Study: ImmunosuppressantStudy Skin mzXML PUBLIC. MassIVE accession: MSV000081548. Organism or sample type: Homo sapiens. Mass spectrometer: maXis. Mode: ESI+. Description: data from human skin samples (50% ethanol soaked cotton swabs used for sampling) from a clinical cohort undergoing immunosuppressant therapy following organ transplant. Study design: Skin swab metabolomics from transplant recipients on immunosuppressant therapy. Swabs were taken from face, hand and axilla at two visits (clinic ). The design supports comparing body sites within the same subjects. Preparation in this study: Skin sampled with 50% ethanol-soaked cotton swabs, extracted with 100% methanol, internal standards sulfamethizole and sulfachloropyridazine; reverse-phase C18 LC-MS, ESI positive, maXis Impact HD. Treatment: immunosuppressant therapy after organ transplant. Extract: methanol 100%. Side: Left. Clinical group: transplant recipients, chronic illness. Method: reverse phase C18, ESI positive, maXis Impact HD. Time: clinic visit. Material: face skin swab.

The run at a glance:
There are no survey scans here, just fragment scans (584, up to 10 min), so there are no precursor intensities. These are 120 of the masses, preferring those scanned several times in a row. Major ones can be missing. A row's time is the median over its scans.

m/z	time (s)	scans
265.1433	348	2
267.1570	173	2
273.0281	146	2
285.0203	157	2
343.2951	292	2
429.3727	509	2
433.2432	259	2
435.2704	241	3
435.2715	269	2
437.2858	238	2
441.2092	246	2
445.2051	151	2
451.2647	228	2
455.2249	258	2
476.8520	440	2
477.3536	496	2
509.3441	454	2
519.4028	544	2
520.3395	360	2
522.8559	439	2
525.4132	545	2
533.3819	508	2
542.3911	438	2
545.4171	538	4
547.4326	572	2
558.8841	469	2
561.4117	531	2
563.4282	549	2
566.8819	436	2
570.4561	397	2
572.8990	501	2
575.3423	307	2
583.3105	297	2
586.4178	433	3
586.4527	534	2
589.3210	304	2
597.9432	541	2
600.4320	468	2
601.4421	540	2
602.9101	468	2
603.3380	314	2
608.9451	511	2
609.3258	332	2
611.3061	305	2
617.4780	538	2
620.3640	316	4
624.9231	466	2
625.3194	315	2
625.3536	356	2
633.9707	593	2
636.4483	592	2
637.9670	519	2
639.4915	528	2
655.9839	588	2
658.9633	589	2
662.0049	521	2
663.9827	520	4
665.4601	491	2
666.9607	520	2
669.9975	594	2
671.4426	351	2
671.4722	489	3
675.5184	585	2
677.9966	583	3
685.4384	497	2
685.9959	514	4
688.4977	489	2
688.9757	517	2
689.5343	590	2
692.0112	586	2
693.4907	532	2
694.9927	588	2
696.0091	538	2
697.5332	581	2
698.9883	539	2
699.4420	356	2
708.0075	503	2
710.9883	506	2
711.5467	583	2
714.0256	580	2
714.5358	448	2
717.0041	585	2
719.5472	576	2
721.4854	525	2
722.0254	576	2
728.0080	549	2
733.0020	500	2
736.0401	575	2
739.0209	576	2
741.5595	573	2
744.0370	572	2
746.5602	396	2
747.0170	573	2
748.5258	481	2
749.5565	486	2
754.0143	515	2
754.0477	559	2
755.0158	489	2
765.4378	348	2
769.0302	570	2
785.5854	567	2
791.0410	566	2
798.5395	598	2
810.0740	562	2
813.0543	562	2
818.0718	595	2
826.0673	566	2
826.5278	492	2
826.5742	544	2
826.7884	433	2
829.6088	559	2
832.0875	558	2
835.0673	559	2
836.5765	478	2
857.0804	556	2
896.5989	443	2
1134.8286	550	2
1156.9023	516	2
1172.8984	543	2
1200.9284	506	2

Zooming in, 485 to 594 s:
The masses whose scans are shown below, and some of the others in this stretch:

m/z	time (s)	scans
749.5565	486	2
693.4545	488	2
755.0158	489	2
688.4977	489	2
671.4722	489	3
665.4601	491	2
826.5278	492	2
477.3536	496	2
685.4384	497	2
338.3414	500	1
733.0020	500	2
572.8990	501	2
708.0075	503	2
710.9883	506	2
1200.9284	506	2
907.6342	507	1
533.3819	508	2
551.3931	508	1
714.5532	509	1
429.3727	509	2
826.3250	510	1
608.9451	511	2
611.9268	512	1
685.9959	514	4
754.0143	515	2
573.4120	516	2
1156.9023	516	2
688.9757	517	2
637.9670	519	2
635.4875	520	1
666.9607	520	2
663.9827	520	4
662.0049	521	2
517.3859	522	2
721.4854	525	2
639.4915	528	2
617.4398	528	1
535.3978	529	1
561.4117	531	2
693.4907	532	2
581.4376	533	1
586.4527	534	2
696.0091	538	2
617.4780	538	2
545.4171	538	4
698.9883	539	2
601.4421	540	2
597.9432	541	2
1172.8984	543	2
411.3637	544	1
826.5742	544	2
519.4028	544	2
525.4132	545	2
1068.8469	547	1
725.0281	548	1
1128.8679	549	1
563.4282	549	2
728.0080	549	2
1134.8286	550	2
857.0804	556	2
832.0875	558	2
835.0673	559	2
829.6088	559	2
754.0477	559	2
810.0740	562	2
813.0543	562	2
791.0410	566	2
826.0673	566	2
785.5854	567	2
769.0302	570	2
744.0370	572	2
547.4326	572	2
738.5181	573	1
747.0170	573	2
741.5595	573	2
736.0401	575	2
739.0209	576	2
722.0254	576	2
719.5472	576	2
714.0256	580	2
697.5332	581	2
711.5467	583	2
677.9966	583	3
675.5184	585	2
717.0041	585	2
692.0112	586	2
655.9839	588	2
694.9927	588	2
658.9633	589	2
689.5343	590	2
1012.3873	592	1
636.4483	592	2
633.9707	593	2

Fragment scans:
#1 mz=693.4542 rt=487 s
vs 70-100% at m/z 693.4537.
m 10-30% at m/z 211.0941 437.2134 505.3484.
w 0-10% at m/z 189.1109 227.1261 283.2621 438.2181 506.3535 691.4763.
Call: Ion formula probably C37H66NaO10+.
Peak formulas, by exact mass: 211.0941 C9H16NaO4+; 227.1261 C10H20NaO4+; 437.2134 C21H34NaO8+; 505.3484 C28H50NaO6+; 693.4537 C37H66NaO10+ (precursor)

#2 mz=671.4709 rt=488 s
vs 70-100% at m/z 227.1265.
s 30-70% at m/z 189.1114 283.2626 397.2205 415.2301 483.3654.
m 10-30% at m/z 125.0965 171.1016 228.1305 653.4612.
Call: Ion formula probably C37H67O10+.
Peak formulas, by exact mass: 125.0965 C8H13O+; 171.1016 C9H15O3+; 189.1114 C9H17O4+; 227.1265 C12H19O4+; 397.2205 C21H33O7+; 415.2301 C21H35O8+; 483.3654 C28H51O6+; 653.4612 C37H65O9+

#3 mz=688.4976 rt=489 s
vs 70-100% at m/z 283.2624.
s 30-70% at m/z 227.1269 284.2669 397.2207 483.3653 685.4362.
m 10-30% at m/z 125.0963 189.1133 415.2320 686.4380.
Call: Ion formula probably C37H70NO10+.
Peak formulas, by exact mass: 125.0963 C8H13O+; 189.1133 C9H17O4+; 227.1269 C12H19O4+; 415.2320 C21H35O8+; 483.3653 C28H51O6+

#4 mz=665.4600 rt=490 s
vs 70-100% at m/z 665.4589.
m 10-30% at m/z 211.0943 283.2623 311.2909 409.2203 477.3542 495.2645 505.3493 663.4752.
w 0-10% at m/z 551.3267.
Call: Ion formula probably C36H66NaO9+.
Peak formulas, by exact mass: 211.0943 C9H16NaO4+; 409.2203 C20H34NaO7+; 477.3542 C27H50NaO5+; 505.3493 C28H50NaO6+; 665.4589 C36H66NaO9+ (precursor)

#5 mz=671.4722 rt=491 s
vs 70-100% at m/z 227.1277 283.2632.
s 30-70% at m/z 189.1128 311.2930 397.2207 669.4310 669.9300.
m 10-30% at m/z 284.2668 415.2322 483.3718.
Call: Ion formula probably C37H67O10+.
Peak formulas, by exact mass: 189.1128 C9H17O4+; 227.1277 C12H19O4+; 397.2207 C21H33O7+; 415.2322 C21H35O8+

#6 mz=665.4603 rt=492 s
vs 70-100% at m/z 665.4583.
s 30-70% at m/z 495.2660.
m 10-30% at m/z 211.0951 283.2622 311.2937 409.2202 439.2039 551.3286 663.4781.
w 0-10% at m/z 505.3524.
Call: Ion formula probably C36H66NaO9+.

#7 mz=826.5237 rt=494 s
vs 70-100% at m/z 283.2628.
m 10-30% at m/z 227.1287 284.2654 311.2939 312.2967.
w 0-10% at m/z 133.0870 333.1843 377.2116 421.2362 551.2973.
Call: Ion formula probably C44H77NO11P+.
Peak formulas, by exact mass: 227.1287 C12H19O4+; 377.2116 C25H29O3+; 551.2973 C26H48O10P+

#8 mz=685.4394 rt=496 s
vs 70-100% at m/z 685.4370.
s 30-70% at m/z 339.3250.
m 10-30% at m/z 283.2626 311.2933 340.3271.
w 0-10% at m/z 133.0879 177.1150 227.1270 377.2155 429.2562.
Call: Ion formula probably C42H63NaO4P+. This ion alone may not settle the call.

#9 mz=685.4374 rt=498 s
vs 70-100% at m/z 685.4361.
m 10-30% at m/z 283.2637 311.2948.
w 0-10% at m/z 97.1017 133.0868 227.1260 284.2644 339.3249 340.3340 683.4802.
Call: Ion formula probably C42H63NaO4P+. This ion alone may not settle the call.

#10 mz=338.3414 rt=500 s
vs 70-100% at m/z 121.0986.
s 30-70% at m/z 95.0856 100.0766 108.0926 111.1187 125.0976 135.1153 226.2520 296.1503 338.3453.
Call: The ion is C22H44NO+. This scan alone may not settle the call. Some main peaks are unassigned, so the spectrum may be mixed.

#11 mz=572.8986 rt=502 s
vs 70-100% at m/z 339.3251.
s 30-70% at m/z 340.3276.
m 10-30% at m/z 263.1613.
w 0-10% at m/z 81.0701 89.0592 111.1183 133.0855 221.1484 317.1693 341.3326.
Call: Low-mass fragments fit 89.0592 C4H9O2+, 81.0701 C6H9+. Formula: undetermined. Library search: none.

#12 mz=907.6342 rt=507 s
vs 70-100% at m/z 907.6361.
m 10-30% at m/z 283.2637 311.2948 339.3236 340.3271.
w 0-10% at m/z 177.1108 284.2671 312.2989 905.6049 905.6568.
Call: Ion formula probably C46H92NaO15+. This ion alone may not settle the call.

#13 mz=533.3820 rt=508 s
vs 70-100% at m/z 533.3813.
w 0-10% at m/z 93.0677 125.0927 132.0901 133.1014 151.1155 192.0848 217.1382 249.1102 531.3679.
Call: Ion formula probably C30H54NaO6+.

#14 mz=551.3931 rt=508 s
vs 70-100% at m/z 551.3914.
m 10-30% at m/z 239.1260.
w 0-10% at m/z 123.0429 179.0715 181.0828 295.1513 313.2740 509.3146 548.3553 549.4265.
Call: Ion formula probably C30H56NaO7+.
Peak formulas, by exact mass: 179.0715 C10H11O3+; 181.0828 C8H14NaO3+; 239.1260 C11H20NaO4+; 295.1513 C14H24NaO5+; 313.2740 C19H37O3+; 551.3914 C30H56NaO7+ (precursor)

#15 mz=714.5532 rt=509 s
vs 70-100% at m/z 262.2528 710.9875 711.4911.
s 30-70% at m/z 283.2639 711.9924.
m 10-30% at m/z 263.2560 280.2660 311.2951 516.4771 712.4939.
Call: A weak lead: HexCer 34:2;O3, C40H75NO9, [M+H]+. Some main peaks are unassigned, so the spectrum may be mixed.

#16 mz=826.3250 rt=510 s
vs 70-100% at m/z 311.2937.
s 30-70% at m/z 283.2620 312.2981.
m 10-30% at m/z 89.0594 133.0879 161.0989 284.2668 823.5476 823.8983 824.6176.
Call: Low-mass fragments fit 89.0594 C4H9O2+. Formula: undetermined. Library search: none.

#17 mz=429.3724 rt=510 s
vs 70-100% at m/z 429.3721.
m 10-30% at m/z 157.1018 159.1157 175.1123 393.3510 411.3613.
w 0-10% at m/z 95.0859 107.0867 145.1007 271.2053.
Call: Tentatively CCC(CCC(C)C1CCC2C3C(=O)C=C4CC(O)CCC4(C)C3CCC12C)C(C)C or a related isomer (C29H48O2, [M+H]+). (p = 0.50). Class: Steroids and steroid derivatives.
Possible structures for C29H48O2 [M+H]+ (probability): CCC(CCC(C)C1CCC2C3C(=O)C=C4CC(O)CCC4(C)C3CCC12C)C(C)C 0.24; 6alpha-hydroxystigmast-4-en-3-one, CCC(CCC(C)C1CCC2C3CC(O)C4=CC(=O)CCC4(C)C3CCC12C)C(C)C 0.10; CCC(CCC(C)C1CCC2C3C(C=O)=C4CC(O)CCC4(C)C3CCC12C)C(C)C 0.05; none of these 0.61
Peak formulas, by exact mass: 95.0859 C7H11+; 145.1007 C11H13+; 157.1018 C12H13+; 175.1123 C12H15O+; 271.2053 C19H27O+; 393.3510 C29H45+; 411.3613 C29H47O+; 429.3721 C29H49O2+ (precursor)

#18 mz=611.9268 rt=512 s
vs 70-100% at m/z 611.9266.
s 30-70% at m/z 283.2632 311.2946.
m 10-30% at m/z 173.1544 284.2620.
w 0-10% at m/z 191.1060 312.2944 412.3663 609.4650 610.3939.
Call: Low-mass fragments fit 173.1544 C10H21O2+. Formula: undetermined. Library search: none.

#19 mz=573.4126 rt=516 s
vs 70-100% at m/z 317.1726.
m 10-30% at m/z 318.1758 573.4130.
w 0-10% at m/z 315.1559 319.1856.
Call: Ion C33H58NaO6+, likely [M+Na]+ of C33H58O6; structure open. (p = 0.89).
Peak formulas, by exact mass: 315.1559 C17H24NaO4+; 317.1726 C17H26NaO4+; 573.4130 C33H58NaO6+ (precursor)

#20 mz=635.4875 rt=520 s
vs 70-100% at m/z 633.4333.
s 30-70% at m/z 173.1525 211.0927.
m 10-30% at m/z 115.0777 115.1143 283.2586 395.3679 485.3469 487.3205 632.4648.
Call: Ion formula probably C38H67O7+. This scan alone may not settle the call. Some main peaks are unassigned, so the spectrum may be mixed.

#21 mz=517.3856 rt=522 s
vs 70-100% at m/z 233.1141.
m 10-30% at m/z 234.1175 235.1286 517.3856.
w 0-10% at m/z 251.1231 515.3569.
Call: Ion C30H54NaO5+, likely [M+Na]+ of C30H54O5; structure open. This ion alone may not settle the call. (p = 0.71).
Peak formulas, by exact mass: 233.1141 C12H18NaO3+; 517.3856 C30H54NaO5+ (precursor)

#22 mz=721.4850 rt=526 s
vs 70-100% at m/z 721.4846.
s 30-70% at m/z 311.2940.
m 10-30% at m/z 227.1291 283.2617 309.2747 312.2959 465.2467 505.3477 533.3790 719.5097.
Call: Formula: undetermined. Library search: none.

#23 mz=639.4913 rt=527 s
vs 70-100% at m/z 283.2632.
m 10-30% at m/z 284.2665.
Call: Likely 2-[2-[2-(2-dodecoxyethoxy)ethoxy]ethoxy]ethyl hexadecanoate, CCCCCCCCCCCCCCCC(=O)OCCOCCOCCOCCOCCCCCCCCCCCC or a close isomer (C36H72O6, [M+K]+). (p = 0.73)

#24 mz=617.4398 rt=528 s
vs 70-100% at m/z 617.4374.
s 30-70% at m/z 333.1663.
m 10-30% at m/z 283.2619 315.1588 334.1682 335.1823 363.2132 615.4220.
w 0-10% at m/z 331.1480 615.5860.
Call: Formula: undetermined. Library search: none.

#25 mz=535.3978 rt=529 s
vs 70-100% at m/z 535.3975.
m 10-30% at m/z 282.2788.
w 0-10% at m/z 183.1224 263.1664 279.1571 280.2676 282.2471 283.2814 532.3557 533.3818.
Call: Formula: undetermined. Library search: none.

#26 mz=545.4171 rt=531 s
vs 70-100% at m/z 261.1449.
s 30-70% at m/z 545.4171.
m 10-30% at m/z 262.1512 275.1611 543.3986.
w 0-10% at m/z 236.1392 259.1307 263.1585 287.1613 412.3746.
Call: Ion formula probably C32H58NaO5+. This scan alone may not settle the call. (p = 0.78).
Peak formulas, by exact mass: 259.1307 C14H20NaO3+; 261.1449 C14H22NaO3+; 275.1611 C15H24NaO3+; 287.1613 C16H24NaO3+; 545.4171 C32H58NaO5+ (precursor)

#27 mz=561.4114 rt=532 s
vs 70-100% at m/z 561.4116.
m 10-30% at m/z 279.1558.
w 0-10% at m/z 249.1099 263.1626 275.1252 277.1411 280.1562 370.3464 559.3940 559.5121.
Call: Ion formula probably C32H58NaO6+. This ion alone may not settle the call. (p = 0.68).
Peak formulas, by exact mass: 249.1099 C12H18NaO4+; 275.1252 C14H20NaO4+; 277.1411 C14H22NaO4+; 279.1558 C14H24NaO4+; 561.4116 C32H58NaO6+ (precursor)

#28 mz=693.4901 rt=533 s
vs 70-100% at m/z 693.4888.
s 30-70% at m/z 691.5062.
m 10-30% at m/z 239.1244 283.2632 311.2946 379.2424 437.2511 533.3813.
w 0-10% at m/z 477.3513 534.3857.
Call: Formula: undetermined. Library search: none.

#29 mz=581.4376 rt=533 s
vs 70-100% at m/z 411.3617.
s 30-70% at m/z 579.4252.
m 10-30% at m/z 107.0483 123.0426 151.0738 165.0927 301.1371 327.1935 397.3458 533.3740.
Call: Formula: undetermined. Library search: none.

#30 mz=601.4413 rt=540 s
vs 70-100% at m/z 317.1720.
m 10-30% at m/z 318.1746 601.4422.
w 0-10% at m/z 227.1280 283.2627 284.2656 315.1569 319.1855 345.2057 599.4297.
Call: Ion C35H62NaO6+, likely [M+Na]+ of C35H62O6; structure open. This ion alone may not settle the call. (p = 0.73).
Peak formulas, by exact mass: 227.1280 C12H19O4+; 317.1720 C17H26NaO4+; 345.2057 C19H30NaO4+; 601.4422 C35H62NaO6+ (precursor)

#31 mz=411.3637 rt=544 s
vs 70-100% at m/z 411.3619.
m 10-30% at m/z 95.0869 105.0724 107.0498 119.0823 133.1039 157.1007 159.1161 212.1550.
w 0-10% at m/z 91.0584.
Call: Ion formula probably C29H47O+. This scan alone may not settle the call.

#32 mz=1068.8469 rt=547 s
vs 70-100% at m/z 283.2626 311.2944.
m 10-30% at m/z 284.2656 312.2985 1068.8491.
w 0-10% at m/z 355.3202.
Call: Likely CCCCCCCCCCCCCCCCCC(=O)OCCOCCOCCOCCOCCOCCOCCOCCOCCOCCOCCOCCOC(=O)CCCCCCCCCCCCCCC or a close isomer (C58H114O15, [M+NH4]+). (p = 0.74)

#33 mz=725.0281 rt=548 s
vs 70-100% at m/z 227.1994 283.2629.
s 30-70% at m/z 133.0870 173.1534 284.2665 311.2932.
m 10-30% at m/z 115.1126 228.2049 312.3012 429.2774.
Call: Low-mass fragments fit 115.1126 C7H15O+. Formula: undetermined. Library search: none.

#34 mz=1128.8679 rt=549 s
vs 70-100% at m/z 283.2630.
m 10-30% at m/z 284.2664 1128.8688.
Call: Ion formula probably C60H122NO17+. (p = 0.50).
Possible structures for C60H118O17 [M+NH4]+ (probability): CCCCCCCCCCCCCCCC(=O)OCCOCCOCCOCCOCCOCCOCCOCCOCCOCCOCCOCCOCCOCCOC(=O)CCCCCCCCCCCCCCC (in silico) 0.14; none of these 0.86

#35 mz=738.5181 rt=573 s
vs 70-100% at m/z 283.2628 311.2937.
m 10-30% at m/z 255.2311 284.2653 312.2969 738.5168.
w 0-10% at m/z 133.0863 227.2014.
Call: Candidate ion formulas, none certain: C41H72NO10+ 0.16. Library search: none.

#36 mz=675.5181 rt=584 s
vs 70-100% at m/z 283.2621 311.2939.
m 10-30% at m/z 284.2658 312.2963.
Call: Candidate ion formulas, none certain: C41H71O7+ 0.39. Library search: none.

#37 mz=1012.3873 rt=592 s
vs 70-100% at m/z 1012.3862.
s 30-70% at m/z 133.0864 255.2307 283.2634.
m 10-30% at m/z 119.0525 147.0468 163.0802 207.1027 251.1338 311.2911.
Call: Formula: undetermined. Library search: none.

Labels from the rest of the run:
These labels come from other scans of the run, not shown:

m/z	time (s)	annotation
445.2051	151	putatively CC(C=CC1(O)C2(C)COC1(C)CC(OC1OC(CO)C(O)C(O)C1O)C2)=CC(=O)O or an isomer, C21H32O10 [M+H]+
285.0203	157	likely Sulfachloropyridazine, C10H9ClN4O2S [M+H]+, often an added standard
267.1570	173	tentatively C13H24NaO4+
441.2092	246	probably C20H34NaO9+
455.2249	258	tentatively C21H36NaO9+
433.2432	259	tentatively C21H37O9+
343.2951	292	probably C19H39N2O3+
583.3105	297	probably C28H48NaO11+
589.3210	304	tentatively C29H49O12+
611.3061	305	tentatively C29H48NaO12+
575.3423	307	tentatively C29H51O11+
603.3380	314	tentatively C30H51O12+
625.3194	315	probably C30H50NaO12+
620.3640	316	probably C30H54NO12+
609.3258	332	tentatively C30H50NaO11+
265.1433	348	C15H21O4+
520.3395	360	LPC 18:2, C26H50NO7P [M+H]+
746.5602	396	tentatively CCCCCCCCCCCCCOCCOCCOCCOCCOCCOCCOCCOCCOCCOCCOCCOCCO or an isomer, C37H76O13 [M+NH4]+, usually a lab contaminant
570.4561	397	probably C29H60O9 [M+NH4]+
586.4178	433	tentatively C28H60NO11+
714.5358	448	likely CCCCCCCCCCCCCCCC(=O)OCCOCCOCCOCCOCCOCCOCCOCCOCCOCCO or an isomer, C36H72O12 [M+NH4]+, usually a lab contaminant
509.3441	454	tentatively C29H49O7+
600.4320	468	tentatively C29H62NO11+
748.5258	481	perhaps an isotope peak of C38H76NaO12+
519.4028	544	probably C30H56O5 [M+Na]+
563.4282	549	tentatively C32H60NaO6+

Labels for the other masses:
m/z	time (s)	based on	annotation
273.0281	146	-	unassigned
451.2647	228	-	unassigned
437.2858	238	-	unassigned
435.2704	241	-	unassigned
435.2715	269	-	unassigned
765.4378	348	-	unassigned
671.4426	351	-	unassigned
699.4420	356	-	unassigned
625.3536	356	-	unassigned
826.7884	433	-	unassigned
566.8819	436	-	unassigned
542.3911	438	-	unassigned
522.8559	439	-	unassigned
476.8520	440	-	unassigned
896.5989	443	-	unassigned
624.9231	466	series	likely an ethoxylated polymer, one of a series with steps of C2H4O
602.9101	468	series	likely an ethoxylated polymer, one of a series with steps of C2H4O
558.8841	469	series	likely an ethoxylated polymer, one of a series with steps of C2H4O
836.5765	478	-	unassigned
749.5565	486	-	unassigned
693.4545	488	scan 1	tentatively C37H66NaO10+
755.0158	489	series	likely an ethoxylated polymer, one of a series with steps of C2H4O
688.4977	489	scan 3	tentatively C37H70NO10+
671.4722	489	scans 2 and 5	tentatively C37H67O10+
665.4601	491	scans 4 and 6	tentatively C36H66NaO9+
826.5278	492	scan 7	tentatively C44H77NO11P+
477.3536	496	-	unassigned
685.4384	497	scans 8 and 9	tentatively C42H63NaO4P+
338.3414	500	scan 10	probably C22H44NO+ (the spectrum may be mixed)
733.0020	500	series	likely an ethoxylated polymer, one of a series with steps of C2H4O
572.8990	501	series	likely an ethoxylated polymer, one of a series with steps of C2H4O
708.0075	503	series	likely an ethoxylated polymer, one of a series with steps of C2H4O
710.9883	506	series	likely an ethoxylated polymer, one of a series with steps of C2H4O
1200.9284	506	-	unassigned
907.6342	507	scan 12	tentatively C46H92NaO15+
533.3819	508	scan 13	tentatively C30H54NaO6+
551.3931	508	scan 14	tentatively C30H56NaO7+
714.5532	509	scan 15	tentatively HexCer 34:2;O3, C40H75NO9 [M+H]+ (the spectrum may be mixed)
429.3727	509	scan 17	tentatively CCC(CCC(C)C1CCC2C3C(=O)C=C4CC(O)CCC4(C)C3CCC12C)C(C)C or an isomer, C29H48O2 [M+H]+
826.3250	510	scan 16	unassigned
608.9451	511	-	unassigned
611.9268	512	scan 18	unassigned
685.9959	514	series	likely an ethoxylated polymer, one of a series with steps of C2H4O
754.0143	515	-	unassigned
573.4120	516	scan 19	probably C33H58O6 [M+Na]+
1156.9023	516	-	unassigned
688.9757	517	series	likely an ethoxylated polymer, one of a series with steps of C2H4O
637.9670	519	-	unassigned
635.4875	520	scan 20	tentatively C38H67O7+ (the spectrum may be mixed)
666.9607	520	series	likely an ethoxylated polymer, one of a series with steps of C2H4O
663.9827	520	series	likely an ethoxylated polymer, one of a series with steps of C2H4O
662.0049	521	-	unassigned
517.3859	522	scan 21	probably C30H54O5 [M+Na]+
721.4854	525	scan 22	unassigned
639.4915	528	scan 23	likely 2-[2-[2-(2-dodecoxyethoxy)ethoxy]ethoxy]ethyl hexadecanoate or an isomer, C36H72O6 [M+K]+, usually a lab contaminant
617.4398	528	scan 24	unassigned
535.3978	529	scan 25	unassigned
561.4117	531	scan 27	tentatively C32H58NaO6+
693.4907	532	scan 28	unassigned
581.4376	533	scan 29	unassigned
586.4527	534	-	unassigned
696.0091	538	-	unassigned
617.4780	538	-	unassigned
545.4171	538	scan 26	tentatively C32H58NaO5+
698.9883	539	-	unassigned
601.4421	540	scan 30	probably C35H62O6 [M+Na]+
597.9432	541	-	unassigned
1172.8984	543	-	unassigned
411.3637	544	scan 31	tentatively C29H47O+
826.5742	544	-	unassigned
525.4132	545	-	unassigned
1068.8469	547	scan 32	likely CCCCCCCCCCCCCCCCCC(=O)OCCOCCOCCOCCOCCOCCOCCOCCOCCOCCOCCOCCOC(=O)CCCCCCCCCCCCCCC or an isomer, C58H114O15 [M+NH4]+, usually a lab contaminant
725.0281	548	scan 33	unassigned
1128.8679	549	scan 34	tentatively C60H122NO17+
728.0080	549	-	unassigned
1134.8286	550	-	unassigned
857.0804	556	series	likely an ethoxylated polymer, one of a series with steps of C2H4O
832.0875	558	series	likely an ethoxylated polymer, one of a series with steps of C2H4O
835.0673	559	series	likely an ethoxylated polymer, one of a series with steps of C2H4O
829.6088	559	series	likely an ethoxylated polymer, one of a series with steps of C2H4O
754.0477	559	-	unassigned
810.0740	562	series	likely an ethoxylated polymer, one of a series with steps of C2H4O
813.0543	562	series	likely an ethoxylated polymer, one of a series with steps of C2H4O
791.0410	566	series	likely an ethoxylated polymer, one of a series with steps of C2H4O
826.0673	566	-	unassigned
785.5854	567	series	likely an ethoxylated polymer, one of a series with steps of C2H4O
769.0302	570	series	likely an ethoxylated polymer, one of a series with steps of C2H4O
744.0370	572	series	likely an ethoxylated polymer, one of a series with steps of C2H4O
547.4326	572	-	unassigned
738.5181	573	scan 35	unassigned
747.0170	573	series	likely an ethoxylated polymer, one of a series with steps of C2H4O
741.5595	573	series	likely an ethoxylated polymer, one of a series with steps of C2H4O
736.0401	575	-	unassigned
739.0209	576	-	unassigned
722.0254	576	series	likely an ethoxylated polymer, one of a series with steps of C2H4O
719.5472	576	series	likely an ethoxylated polymer, one of a series with steps of C2H4O
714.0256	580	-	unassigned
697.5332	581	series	likely an ethoxylated polymer, one of a series with steps of C2H4O
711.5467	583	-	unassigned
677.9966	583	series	likely an ethoxylated polymer, one of a series with steps of C2H4O
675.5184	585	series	likely an ethoxylated polymer, one of a series with steps of C2H4O
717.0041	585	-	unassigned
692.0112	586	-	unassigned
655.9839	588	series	likely an ethoxylated polymer, one of a series with steps of C2H4O
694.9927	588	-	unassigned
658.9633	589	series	likely an ethoxylated polymer, one of a series with steps of C2H4O
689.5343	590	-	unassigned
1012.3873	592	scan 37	unassigned
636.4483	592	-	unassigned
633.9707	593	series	likely an ethoxylated polymer, one of a series with steps of C2H4O
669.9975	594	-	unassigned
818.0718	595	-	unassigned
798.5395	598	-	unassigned